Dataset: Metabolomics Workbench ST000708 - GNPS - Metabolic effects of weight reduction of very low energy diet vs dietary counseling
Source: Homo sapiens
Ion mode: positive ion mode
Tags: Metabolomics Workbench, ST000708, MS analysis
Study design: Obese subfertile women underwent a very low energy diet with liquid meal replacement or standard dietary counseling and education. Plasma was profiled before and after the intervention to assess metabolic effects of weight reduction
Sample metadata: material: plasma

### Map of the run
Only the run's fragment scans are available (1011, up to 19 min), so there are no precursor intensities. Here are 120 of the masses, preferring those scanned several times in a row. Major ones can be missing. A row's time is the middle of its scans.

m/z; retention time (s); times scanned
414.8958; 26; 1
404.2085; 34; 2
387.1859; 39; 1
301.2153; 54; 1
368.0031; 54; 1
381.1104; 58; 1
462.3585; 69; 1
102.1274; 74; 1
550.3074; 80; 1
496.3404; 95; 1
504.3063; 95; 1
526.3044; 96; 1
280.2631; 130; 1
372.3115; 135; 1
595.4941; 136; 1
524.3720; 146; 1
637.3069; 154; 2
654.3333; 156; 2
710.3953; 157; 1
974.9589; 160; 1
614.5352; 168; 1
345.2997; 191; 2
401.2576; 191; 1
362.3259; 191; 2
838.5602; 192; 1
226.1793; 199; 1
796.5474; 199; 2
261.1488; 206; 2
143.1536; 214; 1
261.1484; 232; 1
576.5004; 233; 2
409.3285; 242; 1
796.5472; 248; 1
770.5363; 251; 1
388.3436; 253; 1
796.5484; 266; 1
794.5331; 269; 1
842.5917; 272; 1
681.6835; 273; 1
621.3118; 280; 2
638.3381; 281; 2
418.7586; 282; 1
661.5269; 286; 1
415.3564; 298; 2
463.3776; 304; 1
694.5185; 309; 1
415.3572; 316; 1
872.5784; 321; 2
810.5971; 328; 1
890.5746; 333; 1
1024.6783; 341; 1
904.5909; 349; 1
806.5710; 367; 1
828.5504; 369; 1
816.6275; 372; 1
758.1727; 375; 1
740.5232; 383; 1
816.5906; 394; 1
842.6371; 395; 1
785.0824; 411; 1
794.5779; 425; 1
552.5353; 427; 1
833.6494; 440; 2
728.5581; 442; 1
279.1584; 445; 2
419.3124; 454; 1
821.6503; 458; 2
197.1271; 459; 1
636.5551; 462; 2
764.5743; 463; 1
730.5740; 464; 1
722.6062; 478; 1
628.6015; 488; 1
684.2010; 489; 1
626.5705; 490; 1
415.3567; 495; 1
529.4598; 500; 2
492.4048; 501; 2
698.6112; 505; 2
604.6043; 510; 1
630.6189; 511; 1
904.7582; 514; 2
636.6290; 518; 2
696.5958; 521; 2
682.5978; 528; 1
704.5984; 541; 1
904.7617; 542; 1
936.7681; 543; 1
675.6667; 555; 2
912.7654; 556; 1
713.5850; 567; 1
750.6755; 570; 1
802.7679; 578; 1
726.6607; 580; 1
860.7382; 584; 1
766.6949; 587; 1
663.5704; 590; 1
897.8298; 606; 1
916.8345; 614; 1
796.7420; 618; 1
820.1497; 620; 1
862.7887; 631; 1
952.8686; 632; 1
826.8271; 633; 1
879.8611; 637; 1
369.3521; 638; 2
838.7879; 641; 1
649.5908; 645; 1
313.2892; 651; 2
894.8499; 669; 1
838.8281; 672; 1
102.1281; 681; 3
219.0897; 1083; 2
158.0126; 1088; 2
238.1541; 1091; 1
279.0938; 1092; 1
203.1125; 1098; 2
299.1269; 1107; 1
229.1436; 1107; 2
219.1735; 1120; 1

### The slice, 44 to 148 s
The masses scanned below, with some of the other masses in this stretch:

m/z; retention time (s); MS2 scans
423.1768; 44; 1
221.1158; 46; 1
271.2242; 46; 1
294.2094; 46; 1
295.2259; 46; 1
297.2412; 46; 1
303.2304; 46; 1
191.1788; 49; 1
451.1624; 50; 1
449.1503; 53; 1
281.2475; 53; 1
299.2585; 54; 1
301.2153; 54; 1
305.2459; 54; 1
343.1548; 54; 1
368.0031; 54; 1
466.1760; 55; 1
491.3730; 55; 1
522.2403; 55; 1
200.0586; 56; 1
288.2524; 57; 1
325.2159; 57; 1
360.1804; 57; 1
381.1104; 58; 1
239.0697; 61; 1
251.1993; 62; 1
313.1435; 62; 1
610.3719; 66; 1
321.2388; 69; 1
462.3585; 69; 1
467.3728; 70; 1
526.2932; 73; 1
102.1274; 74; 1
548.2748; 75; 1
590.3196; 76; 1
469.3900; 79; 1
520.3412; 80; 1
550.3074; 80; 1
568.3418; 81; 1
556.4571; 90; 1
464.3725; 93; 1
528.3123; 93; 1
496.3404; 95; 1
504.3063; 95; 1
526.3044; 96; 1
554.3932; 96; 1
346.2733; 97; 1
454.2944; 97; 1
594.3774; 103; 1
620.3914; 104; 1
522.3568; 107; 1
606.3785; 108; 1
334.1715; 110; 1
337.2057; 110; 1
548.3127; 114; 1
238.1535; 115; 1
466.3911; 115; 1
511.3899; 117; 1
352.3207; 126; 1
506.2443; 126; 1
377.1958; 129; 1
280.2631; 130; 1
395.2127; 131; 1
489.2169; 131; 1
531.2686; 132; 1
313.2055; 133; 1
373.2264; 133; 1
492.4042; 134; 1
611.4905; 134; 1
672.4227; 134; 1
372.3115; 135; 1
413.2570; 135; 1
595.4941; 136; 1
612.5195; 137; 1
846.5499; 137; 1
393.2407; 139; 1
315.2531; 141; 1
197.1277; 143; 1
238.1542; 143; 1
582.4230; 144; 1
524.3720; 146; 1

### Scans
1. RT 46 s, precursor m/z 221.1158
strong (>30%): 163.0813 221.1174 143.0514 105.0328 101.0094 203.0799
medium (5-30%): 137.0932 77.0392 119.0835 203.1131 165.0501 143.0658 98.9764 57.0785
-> Tentative composition C13H17O3+. The call may need more than this one scan.

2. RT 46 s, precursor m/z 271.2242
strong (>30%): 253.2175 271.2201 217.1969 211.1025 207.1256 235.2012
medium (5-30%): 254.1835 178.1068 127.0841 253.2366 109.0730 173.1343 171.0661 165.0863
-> Neutral losses: 2 H2O to 235.2012. Formula: undetermined. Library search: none.

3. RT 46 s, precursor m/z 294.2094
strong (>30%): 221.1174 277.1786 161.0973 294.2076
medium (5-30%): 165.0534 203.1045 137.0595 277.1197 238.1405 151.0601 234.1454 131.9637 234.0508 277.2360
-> Tentative composition C17H28NO3+. This scan alone may not settle the call. Confidence 0.74.
Annotated peaks: 137.0595 = C8H9O2+; 165.0534 = C9H9O3+; 221.1174 = C13H17O3+; 277.1786 = C17H25O3+; 294.2076 = C17H28NO3+ (precursor)

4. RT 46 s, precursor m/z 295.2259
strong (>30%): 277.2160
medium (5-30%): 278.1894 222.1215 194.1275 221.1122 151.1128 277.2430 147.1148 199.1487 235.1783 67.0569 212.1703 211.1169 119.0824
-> Composition C18H31O3+; not identified further. This scan alone may not settle the call.

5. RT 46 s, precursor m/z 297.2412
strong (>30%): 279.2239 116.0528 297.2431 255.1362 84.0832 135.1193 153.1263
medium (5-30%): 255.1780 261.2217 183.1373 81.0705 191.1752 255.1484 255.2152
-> Composition C18H33O3+; not identified further. This scan alone may not settle the call. Some main peaks are unassigned, so the spectrum may be mixed.

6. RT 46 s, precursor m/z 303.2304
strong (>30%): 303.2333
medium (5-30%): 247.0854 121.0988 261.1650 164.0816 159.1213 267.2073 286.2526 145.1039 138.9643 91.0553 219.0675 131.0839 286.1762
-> Tentative composition C20H31O2+. This scan alone may not settle the call.

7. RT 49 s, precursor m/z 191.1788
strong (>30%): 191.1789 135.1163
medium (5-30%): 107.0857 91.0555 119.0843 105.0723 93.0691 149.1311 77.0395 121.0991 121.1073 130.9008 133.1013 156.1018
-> Composition C14H23+; not identified further. This scan alone may not settle the call. Confidence 0.98.
Annotated peaks: 77.0395 = C6H5+; 93.0691 = C7H9+; 107.0857 = C8H11+; 119.0843 = C9H11+; 133.1013 = C10H13+; 135.1163 = C10H15+; 149.1311 = C11H17+; 191.1789 = C14H23+ (precursor)

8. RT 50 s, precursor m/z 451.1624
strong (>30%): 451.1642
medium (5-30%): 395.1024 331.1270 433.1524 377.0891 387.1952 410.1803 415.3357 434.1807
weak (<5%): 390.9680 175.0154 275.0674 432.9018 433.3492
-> Neutral losses: H2O to 433.1524. Candidate ion formulas, none certain: C21H28N2O7P+ 0.29. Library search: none.

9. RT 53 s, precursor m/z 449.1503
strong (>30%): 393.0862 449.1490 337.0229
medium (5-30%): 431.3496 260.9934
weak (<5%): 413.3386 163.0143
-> Neutral losses: C4H8 to 393.0862. Candidate ion formulas, none certain: C20H25N4O6S+ 0.15. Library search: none.

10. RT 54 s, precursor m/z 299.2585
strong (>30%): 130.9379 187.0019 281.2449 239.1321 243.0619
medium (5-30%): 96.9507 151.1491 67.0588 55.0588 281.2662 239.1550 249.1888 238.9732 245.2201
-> Likely formula C18H34O3 ([M+H]+, ion C18H35O3+). Some main peaks are unassigned, so the spectrum may be mixed.

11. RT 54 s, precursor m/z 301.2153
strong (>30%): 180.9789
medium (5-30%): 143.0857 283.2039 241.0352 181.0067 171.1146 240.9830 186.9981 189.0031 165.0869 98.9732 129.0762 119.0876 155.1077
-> Neutral losses: H2O to 283.2039. By mass alone: 155.1077 C9H15O2+, 143.0857 C11H11+. Formula: undetermined. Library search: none.

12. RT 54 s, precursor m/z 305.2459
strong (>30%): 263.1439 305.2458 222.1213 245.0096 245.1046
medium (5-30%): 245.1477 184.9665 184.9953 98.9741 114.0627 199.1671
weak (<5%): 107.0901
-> Composition C18H34NaO2+; not identified further. Another ion of the same compound would help confirm this.

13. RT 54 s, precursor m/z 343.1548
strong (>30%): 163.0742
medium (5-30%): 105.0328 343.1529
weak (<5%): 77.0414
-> Tentatively Di(propylene glycol) dibenzoate, CC(COCC(C)OC(=O)c1ccccc1)OC(=O)c1ccccc1 (C20H22O5, [M+H]+). Confidence 0.69. Likely class: Benzene and substituted derivatives.
Annotated peaks: 105.0328 = C7H5O+; 163.0742 = C10H11O2+; 343.1529 = C20H23O5+ (precursor)
Possible structures for C20H22O5 [M+H]+ (probability): Di(propylene glycol) dibenzoate, CC(COCC(C)OC(=O)c1ccccc1)OC(=O)c1ccccc1, p=0.69; 2-(2-benzoyloxypropoxy)propyl benzoate, CC(COC(=O)c1ccccc1)OCC(C)OC(=O)c1ccccc1, p=0.09; 3-(3-benzoyloxypropoxy)propyl benzoate, O=C(OCCCOCCCOC(=O)c1ccccc1)c1ccccc1, p=0.08; 2-(1-benzoyloxypropan-2-yloxy)propyl benzoate, CC(COC(=O)c1ccccc1)OC(C)COC(=O)c1ccccc1, p=0.08; none of these, p=0.06

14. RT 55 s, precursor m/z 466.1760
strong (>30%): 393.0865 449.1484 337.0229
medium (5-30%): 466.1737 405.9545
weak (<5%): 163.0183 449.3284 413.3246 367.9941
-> Neutral losses: NH3 to 449.1484. Candidate ion formulas, none certain: C28H24N3O4+ 0.44. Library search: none.

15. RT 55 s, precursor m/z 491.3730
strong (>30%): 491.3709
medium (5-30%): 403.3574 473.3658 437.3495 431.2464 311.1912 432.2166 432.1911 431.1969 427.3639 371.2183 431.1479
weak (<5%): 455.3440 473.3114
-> Tentative composition C30H51O5+.

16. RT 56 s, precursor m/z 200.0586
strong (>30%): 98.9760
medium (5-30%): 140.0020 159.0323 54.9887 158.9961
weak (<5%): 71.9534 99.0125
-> Probably not a sample metabolite as such: calcium adduct ion, CaC7H14NO3+. Confidence 0.58.

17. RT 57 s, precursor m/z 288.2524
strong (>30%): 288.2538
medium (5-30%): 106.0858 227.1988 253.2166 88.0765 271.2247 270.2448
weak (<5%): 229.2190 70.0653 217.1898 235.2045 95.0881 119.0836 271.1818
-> [M+H]+ of C16H33NO3; probably Lauryl diethanolamide, CCCCCCCCCCCC(=O)N(CCO)CCO or a near isomer. Confidence 0.86. Likely class: Fatty Acyls.
Annotated peaks: 70.0653 = C4H8N+; 88.0765 = C4H10NO+; 106.0858 = C4H12NO2+; 227.1988 = C14H27O2+; 235.2045 = C16H27O+; 253.2166 = C16H29O2+; 271.2247 = C16H31O3+; 288.2538 = C16H34NO3+ (precursor)

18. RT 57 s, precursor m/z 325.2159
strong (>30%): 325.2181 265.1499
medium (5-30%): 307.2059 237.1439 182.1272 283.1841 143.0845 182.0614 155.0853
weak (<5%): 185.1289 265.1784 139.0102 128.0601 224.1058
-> Neutral losses: H2O to 307.2059. By mass alone: 155.0853 C12H11+. Formula: undetermined. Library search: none.

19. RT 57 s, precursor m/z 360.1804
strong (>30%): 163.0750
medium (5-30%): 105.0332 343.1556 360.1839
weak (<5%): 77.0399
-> Elutes with scan 13, and together they fit one molecule, C20H22O5, as [M+H]+ there and [M+NH4]+ here. Tentatively Di(propylene glycol) dibenzoate, CC(COCC(C)OC(=O)c1ccccc1)OC(=O)c1ccccc1 or a related isomer (C20H22O5, [M+NH4]+). Confidence 0.58.
Annotated peaks: 105.0332 = C7H5O+; 163.0750 = C10H11O2+; 343.1556 = C20H23O5+; 360.1839 = C20H26NO5+ (precursor)
Possible structures for C20H22O5 [M+NH4]+ (probability): Di(propylene glycol) dibenzoate, CC(COCC(C)OC(=O)c1ccccc1)OC(=O)c1ccccc1, p=0.40; 3-(3-benzoyloxypropoxy)propyl benzoate, O=C(OCCCOCCCOC(=O)c1ccccc1)c1ccccc1, p=0.08; 2-(2-benzoyloxypropoxy)propyl benzoate, CC(COC(=O)c1ccccc1)OCC(C)OC(=O)c1ccccc1, p=0.04; 2-(1-benzoyloxypropan-2-yloxy)propyl benzoate, CC(COC(=O)c1ccccc1)OC(C)COC(=O)c1ccccc1, p=0.03; none of these, p=0.45

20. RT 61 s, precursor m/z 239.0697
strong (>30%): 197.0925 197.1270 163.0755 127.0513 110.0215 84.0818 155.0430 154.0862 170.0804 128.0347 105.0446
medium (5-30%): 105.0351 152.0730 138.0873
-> By mass alone: 84.0818 C5H10N+. Commonly read as 84.0818 (lysine or pipecolate immonium), though other structures fit. Formula: undetermined. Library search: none.

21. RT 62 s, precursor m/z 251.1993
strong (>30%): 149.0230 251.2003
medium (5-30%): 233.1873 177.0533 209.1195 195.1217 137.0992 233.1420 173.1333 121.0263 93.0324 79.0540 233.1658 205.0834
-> Neutral losses: H2O to 233.1873. By mass alone: 79.0540 C6H7+. Formula: undetermined. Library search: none.

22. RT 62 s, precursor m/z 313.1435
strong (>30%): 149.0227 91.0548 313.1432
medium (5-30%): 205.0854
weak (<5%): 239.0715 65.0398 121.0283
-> [M+H]+ of C19H20O4; probably Benzyl butyl phthalate, CCCCOC(=O)c1ccccc1C(=O)OCc1ccccc1 or a near isomer. Confidence 0.81. Likely class: Benzene and substituted derivatives.
Annotated peaks: 91.0548 = C7H7+; 149.0227 = C8H5O3+; 205.0854 = C12H13O3+; 239.0715 = C15H11O3+; 313.1432 = C19H21O4+ (precursor)
Possible structures for C19H20O4 [M+H]+ (probability): Benzyl butyl phthalate, CCCCOC(=O)c1ccccc1C(=O)OCc1ccccc1, p=0.45; none of these, p=0.55

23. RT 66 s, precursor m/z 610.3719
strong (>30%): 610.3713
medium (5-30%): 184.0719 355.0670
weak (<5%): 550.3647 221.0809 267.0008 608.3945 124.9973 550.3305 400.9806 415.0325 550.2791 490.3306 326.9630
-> Likely formula C29H56NO10P ([M+H]+, ion C29H57NO10P+). Confidence 0.86. Likely class: Glycerophospholipids.
Annotated peaks: 184.0719 = C5H15NO4P+; 221.0809 = C12H13O4+; 610.3713 = C29H57NO10P+ (precursor)

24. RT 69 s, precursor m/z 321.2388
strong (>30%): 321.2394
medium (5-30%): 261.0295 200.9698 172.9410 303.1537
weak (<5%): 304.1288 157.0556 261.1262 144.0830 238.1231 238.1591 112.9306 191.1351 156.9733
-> Tentative composition C18H34NaO3+. Another ion of the same compound would help confirm this.

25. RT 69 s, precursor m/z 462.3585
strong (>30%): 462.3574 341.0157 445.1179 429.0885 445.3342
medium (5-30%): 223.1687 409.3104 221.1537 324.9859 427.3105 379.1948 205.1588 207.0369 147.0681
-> Tentative composition C28H48NO4+. This scan alone may not settle the call.

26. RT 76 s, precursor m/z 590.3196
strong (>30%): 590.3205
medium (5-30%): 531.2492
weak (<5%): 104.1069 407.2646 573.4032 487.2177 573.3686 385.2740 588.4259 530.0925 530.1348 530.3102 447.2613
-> Likely the lipid LPC 22:6 (C30H50NO7P, [M+Na]+). Confidence 0.72.
Annotated peaks: 104.1069 = C5H14NO+; 487.2177 = C25H37NaO6P+; 531.2492 = C27H41NaO7P+; 590.3205 = C30H50NNaO7P+ (precursor)

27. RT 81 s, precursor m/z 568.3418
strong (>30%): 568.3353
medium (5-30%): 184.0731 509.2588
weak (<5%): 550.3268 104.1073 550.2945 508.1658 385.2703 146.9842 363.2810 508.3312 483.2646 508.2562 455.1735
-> Appears at about the same time as scan 26, and the two masses fit one molecule, C30H50NO7P, as [M+Na]+ there and [M+H]+ here. A weak lead: LPC 22:6, C30H50NO7P, [M+H]+. Confidence 0.53.
Annotated peaks: 104.1073 = C5H14NO+; 146.9842 = C4H4O4P+; 184.0731 = C5H15NO4P+; 483.2646 = C29H40O4P+; 550.3268 = C30H49NO6P+; 568.3353 = C30H51NO7P+ (precursor)

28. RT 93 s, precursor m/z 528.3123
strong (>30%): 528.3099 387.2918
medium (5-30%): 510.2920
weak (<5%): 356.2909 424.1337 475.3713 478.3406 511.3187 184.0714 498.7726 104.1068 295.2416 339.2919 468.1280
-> Tentative composition C27H47NO7P+. Confidence 0.76. Likely class: Glycerophospholipids.
Annotated peaks: 104.1068 = C5H14NO+; 295.2416 = C22H31+; 387.2918 = C25H39O3+; 528.3099 = C27H47NO7P+ (precursor)

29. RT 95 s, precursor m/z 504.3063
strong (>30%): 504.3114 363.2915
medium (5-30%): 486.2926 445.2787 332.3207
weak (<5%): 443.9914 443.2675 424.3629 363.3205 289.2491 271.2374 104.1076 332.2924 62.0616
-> Tentative composition C25H47NO7P+. This scan alone may not settle the call. Confidence 0.72.
Annotated peaks: 104.1076 = C5H14NO+; 332.2924 = C22H38NO+; 363.2915 = C23H39O3+; 504.3114 = C25H47NO7P+ (precursor)

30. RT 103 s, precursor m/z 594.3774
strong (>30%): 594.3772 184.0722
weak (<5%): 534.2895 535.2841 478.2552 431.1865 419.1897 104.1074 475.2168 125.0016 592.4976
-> A weak lead: PC 21:1;O, C29H56NO9P, [M+H]+. Confidence 0.52.
Annotated peaks: 184.0722 = C5H15NO4P+; 478.2552 = C22H41NO8P+; 594.3772 = C29H57NO9P+ (precursor)

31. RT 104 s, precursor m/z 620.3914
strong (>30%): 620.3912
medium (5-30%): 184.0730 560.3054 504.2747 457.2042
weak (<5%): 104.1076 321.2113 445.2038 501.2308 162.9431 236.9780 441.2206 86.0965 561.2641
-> Tentative composition C31H59NO9P+. Confidence 0.89. Likely class: Glycerophospholipids.
Annotated peaks: 104.1076 = C5H14NO+; 162.9431 = C3O6P+; 184.0730 = C5H15NO4P+; 504.2747 = C24H43NO8P+; 620.3912 = C31H59NO9P+ (precursor)

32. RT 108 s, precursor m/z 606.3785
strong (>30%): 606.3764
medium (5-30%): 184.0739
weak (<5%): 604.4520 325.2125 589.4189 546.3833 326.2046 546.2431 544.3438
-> Tentative composition C30H57NO9P+. Confidence 0.72. Likely class: Glycerophospholipids.
Annotated peaks: 325.2125 = C15H34O5P+; 606.3764 = C30H57NO9P+ (precursor)

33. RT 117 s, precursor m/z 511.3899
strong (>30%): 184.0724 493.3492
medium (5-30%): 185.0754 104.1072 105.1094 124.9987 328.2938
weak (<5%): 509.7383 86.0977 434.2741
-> Likely formula C25H52NO6P ([M+NH4]+, ion C25H56N2O6P+). Confidence 0.75. Likely class: Glycerophospholipids.
Annotated peaks: 104.1072 = C5H14NO+; 184.0724 = C5H15NO4P+

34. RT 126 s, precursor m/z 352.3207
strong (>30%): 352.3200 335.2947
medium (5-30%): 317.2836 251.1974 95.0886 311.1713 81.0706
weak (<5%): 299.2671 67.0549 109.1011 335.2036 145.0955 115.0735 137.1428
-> Composition C22H42NO2+; not identified further. Confidence 0.99.
Annotated peaks: 67.0549 = C5H7+; 81.0706 = C6H9+; 109.1011 = C8H13+; 317.2836 = C22H37O+; 335.2947 = C22H39O2+; 352.3200 = C22H42NO2+ (precursor)

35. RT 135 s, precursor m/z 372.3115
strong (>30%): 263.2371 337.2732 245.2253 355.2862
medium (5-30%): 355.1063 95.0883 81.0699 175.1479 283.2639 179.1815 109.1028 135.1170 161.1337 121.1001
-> Composition C21H42NO4+; not identified further. Confidence 1.00. Likely class: Fatty Acyls.
Annotated peaks: 81.0699 = C6H9+; 121.1001 = C9H13+; 135.1170 = C10H15+; 175.1479 = C13H19+; 245.2253 = C18H29+; 263.2371 = C18H31O+; 283.2639 = C18H35O2+; 337.2732 = C21H37O3+; 355.2862 = C21H39O4+

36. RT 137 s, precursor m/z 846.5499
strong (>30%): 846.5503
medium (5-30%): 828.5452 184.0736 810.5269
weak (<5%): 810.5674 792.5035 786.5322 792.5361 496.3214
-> Neutral losses: HCl to 810.5674, 2 H2O to 810.5269. Formula: undetermined. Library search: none.

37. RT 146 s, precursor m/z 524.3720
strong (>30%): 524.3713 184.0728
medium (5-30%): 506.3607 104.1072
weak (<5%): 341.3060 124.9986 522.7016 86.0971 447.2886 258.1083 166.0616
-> Fragments are those of a lysophosphatidylcholine. Mass fits LPC 18:0, C26H54NO7P, as [M+H]+.
Annotated peaks: 104.1072 = C5H14NO+; 124.9986 = C2H6O4P+; 184.0728 = C5H15NO4P+; 341.3060 = C21H41O3+; 506.3607 = C26H53NO6P+; 524.3713 = C26H55NO7P+ (precursor)

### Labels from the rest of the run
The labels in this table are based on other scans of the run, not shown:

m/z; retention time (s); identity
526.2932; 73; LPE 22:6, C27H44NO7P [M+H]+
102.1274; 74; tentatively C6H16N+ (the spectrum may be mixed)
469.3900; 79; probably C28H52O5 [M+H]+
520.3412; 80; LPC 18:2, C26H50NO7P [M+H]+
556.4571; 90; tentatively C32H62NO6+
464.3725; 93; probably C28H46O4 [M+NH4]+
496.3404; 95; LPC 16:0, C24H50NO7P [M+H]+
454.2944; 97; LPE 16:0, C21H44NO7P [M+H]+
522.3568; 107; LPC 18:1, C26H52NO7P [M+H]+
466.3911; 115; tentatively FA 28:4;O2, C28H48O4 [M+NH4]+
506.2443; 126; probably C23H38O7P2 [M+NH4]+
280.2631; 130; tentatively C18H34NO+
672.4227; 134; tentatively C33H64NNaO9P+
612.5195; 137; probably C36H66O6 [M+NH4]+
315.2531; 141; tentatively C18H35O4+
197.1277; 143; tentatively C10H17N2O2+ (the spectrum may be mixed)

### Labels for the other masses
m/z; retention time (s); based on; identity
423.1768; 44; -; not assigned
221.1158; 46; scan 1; tentatively C13H17O3+
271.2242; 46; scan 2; not assigned
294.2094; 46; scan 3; tentatively C17H28NO3+
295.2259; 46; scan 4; probably C18H31O3+
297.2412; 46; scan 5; probably C18H33O3+ (the spectrum may be mixed)
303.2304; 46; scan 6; tentatively C20H31O2+
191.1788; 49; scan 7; probably C14H23+
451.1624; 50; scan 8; not assigned
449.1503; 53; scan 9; not assigned
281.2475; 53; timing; probably [M+H-H2O]+ of the molecule that gives 299.2585 (C18H34O3)
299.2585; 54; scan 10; probably C18H34O3 [M+H]+ (the spectrum may be mixed)
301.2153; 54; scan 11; not assigned
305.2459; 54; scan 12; probably C18H34NaO2+
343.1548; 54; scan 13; tentatively Di(propylene glycol) dibenzoate, C20H22O5 [M+H]+, usually a lab contaminant
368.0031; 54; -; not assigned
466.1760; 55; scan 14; not assigned
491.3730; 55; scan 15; tentatively C30H51O5+
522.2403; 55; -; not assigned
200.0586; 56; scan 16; probably a calcium adduct ion
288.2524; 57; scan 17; likely Lauryl diethanolamide or an isomer, C16H33NO3 [M+H]+, usually a lab contaminant
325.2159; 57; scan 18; not assigned
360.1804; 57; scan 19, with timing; probably [M+NH4]+ of the molecule that gives 343.1548 (tentatively Di(propylene glycol) dibenzoate), usually a lab contaminant
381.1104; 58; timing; probably [M+K]+ of the molecule that gives 343.1548 (tentatively Di(propylene glycol) dibenzoate), usually a lab contaminant
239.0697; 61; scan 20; not assigned
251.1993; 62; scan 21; not assigned
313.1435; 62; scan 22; likely Benzyl butyl phthalate or an isomer, C19H20O4 [M+H]+, usually a lab contaminant
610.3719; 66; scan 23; probably C29H56NO10P [M+H]+
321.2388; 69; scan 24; tentatively C18H34NaO3+
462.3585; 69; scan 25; tentatively C28H48NO4+
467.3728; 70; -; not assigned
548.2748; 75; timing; probably [M+Na]+ of the molecule that gives 526.2932 (LPE 22:6)
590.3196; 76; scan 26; likely LPC 22:6, C30H50NO7P [M+Na]+
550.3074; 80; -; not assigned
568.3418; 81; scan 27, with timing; probably [M+H]+ of the molecule that gives 590.3196 (likely LPC 22:6)
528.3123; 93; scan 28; tentatively C27H47NO7P+
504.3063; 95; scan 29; tentatively C25H47NO7P+
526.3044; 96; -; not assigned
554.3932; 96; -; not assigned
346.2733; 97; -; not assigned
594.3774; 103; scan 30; tentatively PC 21:1;O, C29H56NO9P [M+H]+
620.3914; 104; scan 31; tentatively C31H59NO9P+
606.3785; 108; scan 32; tentatively C30H57NO9P+
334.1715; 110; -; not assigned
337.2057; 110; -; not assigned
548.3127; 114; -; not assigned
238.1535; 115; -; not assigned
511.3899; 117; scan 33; probably C25H52NO6P [M+NH4]+
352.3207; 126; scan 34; C22H42NO2+
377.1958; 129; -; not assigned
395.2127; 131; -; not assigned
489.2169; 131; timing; probably [M+H]+ of the molecule that gives 506.2443 (C23H38O7P2)
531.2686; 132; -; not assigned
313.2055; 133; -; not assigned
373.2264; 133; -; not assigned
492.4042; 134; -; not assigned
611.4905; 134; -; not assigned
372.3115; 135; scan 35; C21H42NO4+
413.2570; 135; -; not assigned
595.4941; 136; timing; probably [M+H]+ of the molecule that gives 612.5195 (C36H66O6)
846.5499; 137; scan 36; not assigned
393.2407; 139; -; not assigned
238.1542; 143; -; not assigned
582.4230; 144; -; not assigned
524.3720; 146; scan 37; LPC 18:0, C26H54NO7P [M+H]+

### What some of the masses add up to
- At 54 s, 2 masses probably come from one molecule, C18H34O3: 299.2585 [M+H]+ and 281.2475 [M+H-H2O]+.
- At 54 s, 3 masses probably come from one molecule, tentatively Di(propylene glycol) dibenzoate (C20H22O5), usually a lab contaminant: 343.1548 [M+H]+, 360.1804 [M+NH4]+ and 381.1104 [M+K]+.
- At 73 s, 2 masses probably come from one molecule, LPE 22:6 (C27H44NO7P): 526.2932 [M+H]+ and 548.2748 [M+Na]+.
- At 76 s, 2 masses probably come from one molecule, likely LPC 22:6 (C30H50NO7P): 590.3196 [M+Na]+ and 568.3418 [M+H]+.
- At 126 s, 2 masses probably come from one molecule, C23H38O7P2: 506.2443 [M+NH4]+ and 489.2169 [M+H]+.
- At 137 s, 2 masses probably come from one molecule, C36H66O6: 612.5195 [M+NH4]+ and 595.4941 [M+H]+.